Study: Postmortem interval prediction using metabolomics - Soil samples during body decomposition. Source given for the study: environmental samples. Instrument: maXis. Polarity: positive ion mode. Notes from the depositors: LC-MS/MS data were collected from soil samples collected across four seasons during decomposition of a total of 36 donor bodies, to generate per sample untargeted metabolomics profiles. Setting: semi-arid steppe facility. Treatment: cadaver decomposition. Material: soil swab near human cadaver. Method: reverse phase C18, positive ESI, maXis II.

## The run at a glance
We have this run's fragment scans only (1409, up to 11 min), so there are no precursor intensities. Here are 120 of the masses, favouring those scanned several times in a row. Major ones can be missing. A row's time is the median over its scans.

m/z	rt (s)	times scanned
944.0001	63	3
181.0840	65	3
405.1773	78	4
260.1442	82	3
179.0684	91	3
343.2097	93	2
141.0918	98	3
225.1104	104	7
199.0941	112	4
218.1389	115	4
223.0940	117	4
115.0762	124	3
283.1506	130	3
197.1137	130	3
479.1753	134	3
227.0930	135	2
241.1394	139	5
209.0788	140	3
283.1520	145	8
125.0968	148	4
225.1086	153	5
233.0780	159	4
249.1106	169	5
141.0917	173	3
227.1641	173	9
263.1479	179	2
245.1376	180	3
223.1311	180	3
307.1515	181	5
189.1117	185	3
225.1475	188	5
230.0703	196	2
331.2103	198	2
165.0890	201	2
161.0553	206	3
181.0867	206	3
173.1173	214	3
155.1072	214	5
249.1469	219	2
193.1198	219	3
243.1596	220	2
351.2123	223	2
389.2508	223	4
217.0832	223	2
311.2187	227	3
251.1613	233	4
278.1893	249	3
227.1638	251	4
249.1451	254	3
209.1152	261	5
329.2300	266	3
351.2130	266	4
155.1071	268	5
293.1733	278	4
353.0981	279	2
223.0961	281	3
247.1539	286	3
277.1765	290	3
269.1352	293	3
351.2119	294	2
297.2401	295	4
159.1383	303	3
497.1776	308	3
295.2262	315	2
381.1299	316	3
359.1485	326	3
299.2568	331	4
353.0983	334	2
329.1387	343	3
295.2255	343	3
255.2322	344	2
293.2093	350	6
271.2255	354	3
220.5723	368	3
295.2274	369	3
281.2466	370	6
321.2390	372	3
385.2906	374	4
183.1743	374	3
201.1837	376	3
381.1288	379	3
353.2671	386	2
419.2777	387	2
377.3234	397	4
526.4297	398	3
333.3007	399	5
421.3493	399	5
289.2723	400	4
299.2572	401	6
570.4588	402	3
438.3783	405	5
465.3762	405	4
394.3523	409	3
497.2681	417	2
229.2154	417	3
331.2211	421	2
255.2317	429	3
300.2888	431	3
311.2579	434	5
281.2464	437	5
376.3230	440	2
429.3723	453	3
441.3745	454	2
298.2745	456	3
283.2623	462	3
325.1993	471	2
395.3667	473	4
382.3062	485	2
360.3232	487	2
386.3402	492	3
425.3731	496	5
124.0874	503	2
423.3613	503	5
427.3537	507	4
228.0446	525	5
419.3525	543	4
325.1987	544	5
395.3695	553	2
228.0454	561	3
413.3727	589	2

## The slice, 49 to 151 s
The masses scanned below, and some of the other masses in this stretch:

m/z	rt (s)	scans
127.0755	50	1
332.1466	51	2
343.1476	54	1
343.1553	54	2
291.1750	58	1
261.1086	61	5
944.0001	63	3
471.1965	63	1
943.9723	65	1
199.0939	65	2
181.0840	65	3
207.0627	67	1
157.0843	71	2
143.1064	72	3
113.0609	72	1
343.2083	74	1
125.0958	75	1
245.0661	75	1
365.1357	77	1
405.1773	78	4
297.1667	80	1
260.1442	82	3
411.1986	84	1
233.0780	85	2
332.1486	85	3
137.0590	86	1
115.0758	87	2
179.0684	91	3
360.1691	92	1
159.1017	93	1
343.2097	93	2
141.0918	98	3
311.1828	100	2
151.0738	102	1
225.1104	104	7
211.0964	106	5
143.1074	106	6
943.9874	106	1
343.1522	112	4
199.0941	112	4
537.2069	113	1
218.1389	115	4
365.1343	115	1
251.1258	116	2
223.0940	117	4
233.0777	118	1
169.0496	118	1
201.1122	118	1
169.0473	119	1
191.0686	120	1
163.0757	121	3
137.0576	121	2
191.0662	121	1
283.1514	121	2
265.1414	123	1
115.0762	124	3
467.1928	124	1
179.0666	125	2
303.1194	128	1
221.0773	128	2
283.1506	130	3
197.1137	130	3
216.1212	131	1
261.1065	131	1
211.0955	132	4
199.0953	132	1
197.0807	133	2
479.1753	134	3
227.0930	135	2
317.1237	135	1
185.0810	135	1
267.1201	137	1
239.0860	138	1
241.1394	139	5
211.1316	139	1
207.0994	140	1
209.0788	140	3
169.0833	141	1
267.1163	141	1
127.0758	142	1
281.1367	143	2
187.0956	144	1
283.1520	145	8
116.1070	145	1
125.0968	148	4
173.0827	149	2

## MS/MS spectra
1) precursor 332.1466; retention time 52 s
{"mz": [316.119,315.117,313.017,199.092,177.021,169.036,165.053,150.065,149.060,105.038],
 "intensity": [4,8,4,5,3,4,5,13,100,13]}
Tentatively Diethylene glycol dibenzoate, O=C(OCCOCCOC(=O)c1ccccc1)c1ccccc1 or a related isomer (C18H18O5, [M+NH4]+). (p = 0.55).
Peaks: 149.060 = C9H9O2+ | 165.053 = C9H9O3+ | 316.119 = C17H18NO5+ loss of CH4
Chance of each structure for C18H18O5 [M+NH4]+: Diethylene glycol dibenzoate, O=C(OCCOCCOC(=O)c1ccccc1)c1ccccc1: 0.27 | other: 0.73

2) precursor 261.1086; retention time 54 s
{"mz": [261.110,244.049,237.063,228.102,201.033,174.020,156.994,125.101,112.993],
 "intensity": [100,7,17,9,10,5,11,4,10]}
Tentative composition C13H18NaO4+. Another ion of the same compound would help confirm this.

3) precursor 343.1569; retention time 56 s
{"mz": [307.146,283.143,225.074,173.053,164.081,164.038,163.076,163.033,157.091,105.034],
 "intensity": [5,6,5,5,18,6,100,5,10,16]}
[M+H]+ of C20H22O5; best candidate, uncertain: Di(propylene glycol) dibenzoate, CC(COCC(C)OC(=O)c1ccccc1)OC(=O)c1ccccc1. (p = 0.56). Likely class: Benzene and substituted derivatives. A better scan would help confirm this.
Peaks: 105.034 = C7H5O+ | 163.076 = C10H11O2+ | 225.074 = C11H13O5+
Chance of each structure for C20H22O5 [M+H]+: Di(propylene glycol) dibenzoate, CC(COCC(C)OC(=O)c1ccccc1)OC(=O)c1ccccc1: 0.56 | 2-(2-benzoyloxypropoxy)propyl benzoate, CC(COC(=O)c1ccccc1)OCC(C)OC(=O)c1ccccc1: 0.10 | 3-(3-benzoyloxypropoxy)propyl benzoate, O=C(OCCCOCCCOC(=O)c1ccccc1)c1ccccc1: 0.09 | 2-(1-benzoyloxypropan-2-yloxy)propyl benzoate, CC(COC(=O)c1ccccc1)OC(C)COC(=O)c1ccccc1: 0.08 | other: 0.17

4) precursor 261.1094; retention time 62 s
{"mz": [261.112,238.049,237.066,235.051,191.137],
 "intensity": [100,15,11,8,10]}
Tentative composition C13H18NaO4+. Another ion of the same compound would help confirm this.

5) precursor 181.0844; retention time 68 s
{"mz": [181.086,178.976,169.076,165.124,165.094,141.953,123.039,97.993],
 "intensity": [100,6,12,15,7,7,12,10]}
Tentative composition C10H13O3+. A better scan would help confirm this.

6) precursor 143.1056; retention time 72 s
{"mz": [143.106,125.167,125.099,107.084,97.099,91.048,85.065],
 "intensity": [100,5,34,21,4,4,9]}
Ion formula C8H15O2+; adduct and structure open. A better scan would help confirm this.

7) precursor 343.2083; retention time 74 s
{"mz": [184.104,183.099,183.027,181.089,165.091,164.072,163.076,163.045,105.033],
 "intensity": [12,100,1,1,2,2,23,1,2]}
Ion formula C16H32NaO6+; adduct and structure open. (p = 0.97).
Peaks: 163.076 = C10H11O2+ | 183.099 = C8H16NaO3+

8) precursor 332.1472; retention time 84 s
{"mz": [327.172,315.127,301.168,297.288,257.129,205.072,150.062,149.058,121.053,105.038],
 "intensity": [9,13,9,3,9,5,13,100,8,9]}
Tentative composition C18H22NO5+. A better scan would help confirm this. Some main peaks are unassigned, so the spectrum may be mixed.

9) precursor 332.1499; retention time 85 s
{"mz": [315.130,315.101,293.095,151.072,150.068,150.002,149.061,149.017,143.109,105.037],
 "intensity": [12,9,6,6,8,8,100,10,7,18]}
Ion formula C18H22NO5+; adduct and structure open. A better scan would help confirm this. (p = 0.96).
Peaks: 149.061 = C9H9O2+

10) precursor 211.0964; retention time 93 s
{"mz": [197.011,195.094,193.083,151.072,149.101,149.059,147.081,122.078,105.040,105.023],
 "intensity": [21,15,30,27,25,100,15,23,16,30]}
Tentative composition C11H15O4+.

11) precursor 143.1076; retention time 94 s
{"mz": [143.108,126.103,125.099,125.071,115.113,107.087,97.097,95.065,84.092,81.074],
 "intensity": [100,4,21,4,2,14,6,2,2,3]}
Ion formula C8H15O2+; adduct and structure open. A better scan would help confirm this.

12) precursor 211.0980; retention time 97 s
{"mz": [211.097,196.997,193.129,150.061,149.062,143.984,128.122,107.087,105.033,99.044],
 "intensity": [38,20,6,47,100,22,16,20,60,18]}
Ion formula C11H15O4+; adduct and structure open. A better scan would help confirm this.

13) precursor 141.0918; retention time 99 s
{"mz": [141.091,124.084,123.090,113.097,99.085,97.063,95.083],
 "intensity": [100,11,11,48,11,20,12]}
Tentative composition C8H13O2+. (p = 0.65).
Peaks: 97.063 = C6H9O+ loss of C2H4O | 113.097 = C7H13O+ loss of CO | 141.091 = C8H13O2+ (precursor)
Chance of each structure for C8H12O2 [M+H]+: 3-acetylhex-2-enal, CCCC(=CC=O)C(C)=O: 0.20 | 1,3,3-trimethylcyclopropane-1,2-dicarbaldehyde, CC1(C)C(C=O)C1(C)C=O: 0.05 | 3,5,5-Trimethyl-1,2-cyclopentanedione, CC1CC(C)(C)C(=O)C1=O: 0.05 | 4,4,5-trimethylcyclopentane-1,3-dione, CC1C(=O)CC(=O)C1(C)C: 0.04 | 2,2,4,4-Tetramethylcyclobutanedione, CC1(C)C(=O)C(C)(C)C1=O: 0.03 | other: 0.63

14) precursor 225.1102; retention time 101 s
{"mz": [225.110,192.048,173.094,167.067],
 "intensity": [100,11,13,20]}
Tentative composition C10H18NaO4+. A better scan would help confirm this.

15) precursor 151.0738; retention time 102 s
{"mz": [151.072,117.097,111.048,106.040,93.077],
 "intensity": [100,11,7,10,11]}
Tentative composition C7H12NaO2+. Another ion of the same compound would help confirm this.

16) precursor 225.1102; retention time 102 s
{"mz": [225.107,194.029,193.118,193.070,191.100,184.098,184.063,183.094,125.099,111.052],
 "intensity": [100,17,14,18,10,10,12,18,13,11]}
Tentative composition C10H18NaO4+. A better scan would help confirm this.

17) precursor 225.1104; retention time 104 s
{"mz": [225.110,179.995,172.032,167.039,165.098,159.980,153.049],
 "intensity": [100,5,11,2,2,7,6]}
Tentative composition C10H18NaO4+. A better scan would help confirm this.

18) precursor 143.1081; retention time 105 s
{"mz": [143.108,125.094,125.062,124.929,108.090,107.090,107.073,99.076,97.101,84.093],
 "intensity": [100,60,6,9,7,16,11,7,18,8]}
Small ions: 97.101 C7H13+.

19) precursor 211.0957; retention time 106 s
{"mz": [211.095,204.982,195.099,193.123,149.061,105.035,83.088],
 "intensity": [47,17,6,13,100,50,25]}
[M+H]+ of C11H14O4, probably 2-(2-Hydroxyethoxy)ethyl benzoate, O=C(OCCOCCO)c1ccccc1. (p = 0.77). Likely class: Benzene and substituted derivatives. A better scan would help confirm this.
Peaks: 105.035 = C7H5O+ benzoyl | 149.061 = C9H9O2+ loss of C2H6O2 | 211.095 = C11H15O4+ (precursor)
Chance of each structure for C11H14O4 [M+H]+: 2-(2-Hydroxyethoxy)ethyl benzoate, O=C(OCCOCCO)c1ccccc1: 0.77 | other: 0.23

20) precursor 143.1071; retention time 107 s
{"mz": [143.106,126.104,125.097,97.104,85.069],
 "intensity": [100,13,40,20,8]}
C8H15O2+; most likely C8H14O2 as [M+H]+. No structure assigned. (p = 0.86).
Peaks: 125.097 = C8H13O+ loss of H2O | 143.106 = C8H15O2+ (precursor)

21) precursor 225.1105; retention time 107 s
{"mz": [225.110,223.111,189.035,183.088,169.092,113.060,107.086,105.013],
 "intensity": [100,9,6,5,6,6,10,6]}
Tentative composition C10H18NaO4+. A better scan would help confirm this.

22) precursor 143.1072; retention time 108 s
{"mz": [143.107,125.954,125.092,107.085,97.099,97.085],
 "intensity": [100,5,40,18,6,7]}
C8H15O2+; most likely C8H14O2 as [M+H]+. No structure assigned.

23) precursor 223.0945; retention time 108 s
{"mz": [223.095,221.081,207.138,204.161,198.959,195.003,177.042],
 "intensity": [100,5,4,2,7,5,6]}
Tentative composition C10H16NaO4+. A better scan would help confirm this.

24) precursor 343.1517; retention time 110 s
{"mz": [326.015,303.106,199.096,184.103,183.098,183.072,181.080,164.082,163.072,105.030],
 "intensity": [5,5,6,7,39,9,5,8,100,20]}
Tentative composition C20H23O5+. A better scan would help confirm this. Some main peaks are unassigned, so the spectrum may be mixed.

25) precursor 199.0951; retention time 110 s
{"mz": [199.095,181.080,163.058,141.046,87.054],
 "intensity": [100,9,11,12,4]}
Tentative composition C10H15O4+. A better scan would help confirm this.

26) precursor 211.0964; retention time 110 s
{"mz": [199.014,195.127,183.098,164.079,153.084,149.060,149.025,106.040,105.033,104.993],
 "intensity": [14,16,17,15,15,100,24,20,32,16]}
C11H15O4+; most likely C11H14O4 as [M+H]+. No structure assigned. (p = 0.81).
Peaks: 105.033 = C7H5O+ | 149.025 = C8H5O3+ | 149.060 = C9H9O2+ loss of C2H6O2
Chance of each structure for C11H14O4 [M+H]+: 2-(2-Hydroxyethoxy)ethyl benzoate, O=C(OCCOCCO)c1ccccc1: 0.46 | other: 0.54

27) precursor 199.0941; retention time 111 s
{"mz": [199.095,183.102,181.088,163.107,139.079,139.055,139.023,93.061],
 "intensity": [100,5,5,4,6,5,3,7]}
Tentative composition C10H15O4+. A better scan would help confirm this.

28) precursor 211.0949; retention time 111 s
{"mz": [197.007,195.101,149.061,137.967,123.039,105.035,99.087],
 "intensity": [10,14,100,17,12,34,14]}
Tentative composition C11H15O4+. (p = 0.63).
Peaks: 105.035 = C7H5O+ | 149.061 = C9H9O2+ loss of C2H6O2
Chance of each structure for C11H14O4 [M+H]+: 2-(2-Hydroxyethoxy)ethyl benzoate, O=C(OCCOCCO)c1ccccc1: 0.46 | other: 0.54

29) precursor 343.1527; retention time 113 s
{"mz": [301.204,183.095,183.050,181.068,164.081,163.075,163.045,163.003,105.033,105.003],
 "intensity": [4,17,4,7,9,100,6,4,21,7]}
[M+H]+ of C20H22O5; best candidate, uncertain: Di(propylene glycol) dibenzoate, CC(COCC(C)OC(=O)c1ccccc1)OC(=O)c1ccccc1. (p = 0.55). Likely class: Benzene and substituted derivatives.
Peaks: 105.033 = C7H5O+ | 163.075 = C10H11O2+
Chance of each structure for C20H22O5 [M+H]+: Di(propylene glycol) dibenzoate, CC(COCC(C)OC(=O)c1ccccc1)OC(=O)c1ccccc1: 0.55 | 2-(2-benzoyloxypropoxy)propyl benzoate, CC(COC(=O)c1ccccc1)OCC(C)OC(=O)c1ccccc1: 0.20 | 3-(3-benzoyloxypropoxy)propyl benzoate, O=C(OCCCOCCCOC(=O)c1ccccc1)c1ccccc1: 0.06 | 2-(1-benzoyloxypropan-2-yloxy)propyl benzoate, CC(COC(=O)c1ccccc1)OC(C)COC(=O)c1ccccc1: 0.06 | other: 0.13

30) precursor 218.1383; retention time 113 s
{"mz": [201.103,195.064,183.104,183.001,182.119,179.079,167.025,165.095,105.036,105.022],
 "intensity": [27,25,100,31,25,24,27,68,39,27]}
Ion formula C10H20NO4+; adduct and structure open. A better scan would help confirm this. Some main peaks are unassigned, so the spectrum may be mixed.

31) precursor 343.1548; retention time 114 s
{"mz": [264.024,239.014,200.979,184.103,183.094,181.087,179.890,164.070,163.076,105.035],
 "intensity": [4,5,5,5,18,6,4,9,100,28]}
[M+H]+ of C20H22O5; best candidate, uncertain: Di(propylene glycol) dibenzoate, CC(COCC(C)OC(=O)c1ccccc1)OC(=O)c1ccccc1. (p = 0.56). Likely class: Benzene and substituted derivatives.
Peaks: 105.035 = C7H5O+ | 163.076 = C10H11O2+ | 181.087 = C10H13O3+
Chance of each structure for C20H22O5 [M+H]+: Di(propylene glycol) dibenzoate, CC(COCC(C)OC(=O)c1ccccc1)OC(=O)c1ccccc1: 0.56 | 2-(2-benzoyloxypropoxy)propyl benzoate, CC(COC(=O)c1ccccc1)OCC(C)OC(=O)c1ccccc1: 0.20 | 3-(3-benzoyloxypropoxy)propyl benzoate, O=C(OCCCOCCCOC(=O)c1ccccc1)c1ccccc1: 0.06 | 2-(1-benzoyloxypropan-2-yloxy)propyl benzoate, CC(COC(=O)c1ccccc1)OC(C)COC(=O)c1ccccc1: 0.06 | other: 0.12

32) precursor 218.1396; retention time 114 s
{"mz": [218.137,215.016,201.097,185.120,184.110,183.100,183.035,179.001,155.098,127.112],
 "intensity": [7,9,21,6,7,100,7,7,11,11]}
C10H20NO4+; most likely C10H16O4 as [M+NH4]+. No structure assigned. A better scan would help confirm this. (p = 0.90).
Peaks: 127.112 = C8H15O+ loss of C2H5NO3 | 183.100 = C10H15O3+ loss of H2O + NH3 | 218.137 = C10H20NO4+ (precursor)
Chance of each structure for C10H16O4 [M+NH4]+: 6,9-dioxo-decanoic acid, CC(=O)CCC(=O)CCCCC(=O)O: 0.29 | 2-[1-(carboxymethyl)cyclohexyl]acetic acid, O=C(O)CC1(CC(=O)O)CCCCC1: 0.04 | other: 0.67

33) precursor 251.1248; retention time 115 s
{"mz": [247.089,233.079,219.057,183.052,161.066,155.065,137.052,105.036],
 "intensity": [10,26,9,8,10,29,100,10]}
Tentative composition C12H20NaO4+. Another ion of the same compound would help confirm this. Some main peaks are unassigned, so the spectrum may be mixed.

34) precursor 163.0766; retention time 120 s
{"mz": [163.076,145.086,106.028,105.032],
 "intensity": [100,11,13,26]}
C10H11O2+; most likely C10H10O2 as [M+H]+. No structure assigned. A better scan would help confirm this. (p = 0.78).
Peaks: 105.032 = C7H5O+ loss of C3H6O | 163.076 = C10H11O2+ (precursor)
Chance of each structure for C10H10O2 [M+H]+: Allyl benzoate, C=CCOC(=O)c1ccccc1: 0.28 | Benzoylacetone, CC(=O)CC(=O)c1ccccc1: 0.08 | 1-(7-methoxycyclohepta-1,3,4,6-tetraen-1-yl)ethanone, COC1=CC=C=CC=C1C(C)=O: 0.05 | other: 0.59

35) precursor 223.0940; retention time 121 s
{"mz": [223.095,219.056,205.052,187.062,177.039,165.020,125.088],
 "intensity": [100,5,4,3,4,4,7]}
Appears at about the same time as scan 32, and the two masses fit one molecule, C10H16O4, as [M+NH4]+ there and [M+Na]+ here. The ion is then C10H16NaO4+.

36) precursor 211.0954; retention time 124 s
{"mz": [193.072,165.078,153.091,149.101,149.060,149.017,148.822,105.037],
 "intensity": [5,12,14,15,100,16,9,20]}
[M+H]+ of C11H14O4, probably 2-(2-Hydroxyethoxy)ethyl benzoate, O=C(OCCOCCO)c1ccccc1. (p = 0.70).
Peaks: 149.060 = C9H9O2+ loss of C2H6O2 | 153.091 = C9H13O2+ loss of C2H2O2
Chance of each structure for C11H14O4 [M+H]+: 2-(2-Hydroxyethoxy)ethyl benzoate, O=C(OCCOCCO)c1ccccc1: 0.70 | other: 0.30

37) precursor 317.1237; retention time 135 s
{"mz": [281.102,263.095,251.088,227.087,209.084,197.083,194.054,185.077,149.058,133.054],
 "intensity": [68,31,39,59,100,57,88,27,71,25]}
Tentative composition C14H21O8+. Possibly formed in the source. Some main peaks are unassigned, so the spectrum may be mixed.

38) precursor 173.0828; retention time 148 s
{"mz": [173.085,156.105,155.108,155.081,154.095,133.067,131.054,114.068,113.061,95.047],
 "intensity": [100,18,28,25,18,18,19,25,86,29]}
Losses from the precursor: C2H4O2 to 113.061.

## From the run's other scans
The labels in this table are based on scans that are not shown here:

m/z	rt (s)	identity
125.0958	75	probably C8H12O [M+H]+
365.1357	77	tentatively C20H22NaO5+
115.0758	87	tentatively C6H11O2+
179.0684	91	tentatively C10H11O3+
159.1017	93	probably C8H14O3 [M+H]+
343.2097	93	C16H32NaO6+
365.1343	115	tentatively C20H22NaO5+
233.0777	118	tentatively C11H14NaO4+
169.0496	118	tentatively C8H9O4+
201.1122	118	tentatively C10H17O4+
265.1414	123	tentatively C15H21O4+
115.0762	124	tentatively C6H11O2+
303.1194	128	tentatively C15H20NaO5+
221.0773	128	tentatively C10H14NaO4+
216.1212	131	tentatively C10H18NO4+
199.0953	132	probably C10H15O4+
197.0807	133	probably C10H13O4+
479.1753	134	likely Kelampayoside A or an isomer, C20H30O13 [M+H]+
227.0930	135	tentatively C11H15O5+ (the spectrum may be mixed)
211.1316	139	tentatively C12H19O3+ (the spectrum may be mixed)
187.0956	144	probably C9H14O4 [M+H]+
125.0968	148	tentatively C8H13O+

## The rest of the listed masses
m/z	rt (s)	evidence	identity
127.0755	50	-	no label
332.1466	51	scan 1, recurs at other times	tentatively Diethylene glycol dibenzoate or an isomer, C18H18O5 [M+NH4]+, usually a lab contaminant (perhaps background, or a peak's tail)
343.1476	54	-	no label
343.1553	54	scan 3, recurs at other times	tentatively Di(propylene glycol) dibenzoate, C20H22O5 [M+H]+, usually a lab contaminant (perhaps background, or a peak's tail)
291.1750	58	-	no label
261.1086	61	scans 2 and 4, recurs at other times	tentatively C13H18NaO4+ (perhaps background, or a peak's tail)
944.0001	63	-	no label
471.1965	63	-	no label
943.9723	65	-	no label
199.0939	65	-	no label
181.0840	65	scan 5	tentatively C10H13O3+
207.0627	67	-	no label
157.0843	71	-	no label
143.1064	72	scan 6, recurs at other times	probably C8H15O2+ (perhaps background, or a peak's tail)
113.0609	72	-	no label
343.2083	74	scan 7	C16H32NaO6+
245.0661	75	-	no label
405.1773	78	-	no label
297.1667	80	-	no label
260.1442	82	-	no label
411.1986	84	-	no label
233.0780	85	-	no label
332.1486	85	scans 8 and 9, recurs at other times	tentatively C18H22NO5+ (the spectrum may be mixed) (perhaps background, or a peak's tail)
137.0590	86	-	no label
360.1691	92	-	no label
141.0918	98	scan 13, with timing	probably [M+H-H2O]+ of the molecule that gives 159.1017 (C8H14O3)
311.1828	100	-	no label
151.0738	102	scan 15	tentatively C7H12NaO2+
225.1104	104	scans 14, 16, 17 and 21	tentatively C10H18NaO4+
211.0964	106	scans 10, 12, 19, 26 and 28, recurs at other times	likely 2-(2-Hydroxyethoxy)ethyl benzoate, C11H14O4 [M+H]+, usually a lab contaminant (perhaps background, or a peak's tail)
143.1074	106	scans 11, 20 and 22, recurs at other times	probably C8H14O2 [M+H]+ (perhaps background, or a peak's tail)
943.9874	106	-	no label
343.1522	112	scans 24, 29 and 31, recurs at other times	tentatively Di(propylene glycol) dibenzoate, C20H22O5 [M+H]+, usually a lab contaminant (perhaps background, or a peak's tail)
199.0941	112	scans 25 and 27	tentatively C10H15O4+
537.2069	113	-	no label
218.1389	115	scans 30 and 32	probably C10H16O4 [M+NH4]+
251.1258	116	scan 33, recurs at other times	tentatively C12H20NaO4+ (the spectrum may be mixed) (perhaps background, or a peak's tail)
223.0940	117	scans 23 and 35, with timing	probably [M+Na]+ of the molecule that gives 218.1389 (C10H16O4)
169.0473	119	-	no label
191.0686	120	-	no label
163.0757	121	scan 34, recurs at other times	probably C10H10O2 [M+H]+ (perhaps background, or a peak's tail)
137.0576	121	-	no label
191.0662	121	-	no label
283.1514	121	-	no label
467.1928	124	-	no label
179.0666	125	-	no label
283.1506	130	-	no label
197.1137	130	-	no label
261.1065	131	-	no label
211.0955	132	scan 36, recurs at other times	likely 2-(2-Hydroxyethoxy)ethyl benzoate, C11H14O4 [M+H]+, usually a lab contaminant (perhaps background, or a peak's tail)
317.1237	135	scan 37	tentatively C14H21O8+ (the spectrum may be mixed)
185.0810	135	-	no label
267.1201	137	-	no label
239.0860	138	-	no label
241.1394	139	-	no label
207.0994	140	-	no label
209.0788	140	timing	probably [M+Na]+ of the molecule that gives 187.0956 (C9H14O4)
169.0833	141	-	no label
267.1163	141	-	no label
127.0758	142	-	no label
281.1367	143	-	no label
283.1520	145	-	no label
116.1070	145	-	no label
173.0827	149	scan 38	no label

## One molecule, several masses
- At 93 s, 2 masses probably come from one molecule, C8H14O3: 159.1017 [M+H]+ and 141.0918 [M+H-H2O]+.
- At 115 s, 2 masses probably come from one molecule, C10H16O4: 218.1389 [M+NH4]+ and 223.0940 [M+Na]+.
- At 144 s, 2 masses probably come from one molecule, C9H14O4: 187.0956 [M+H]+ and 209.0788 [M+Na]+.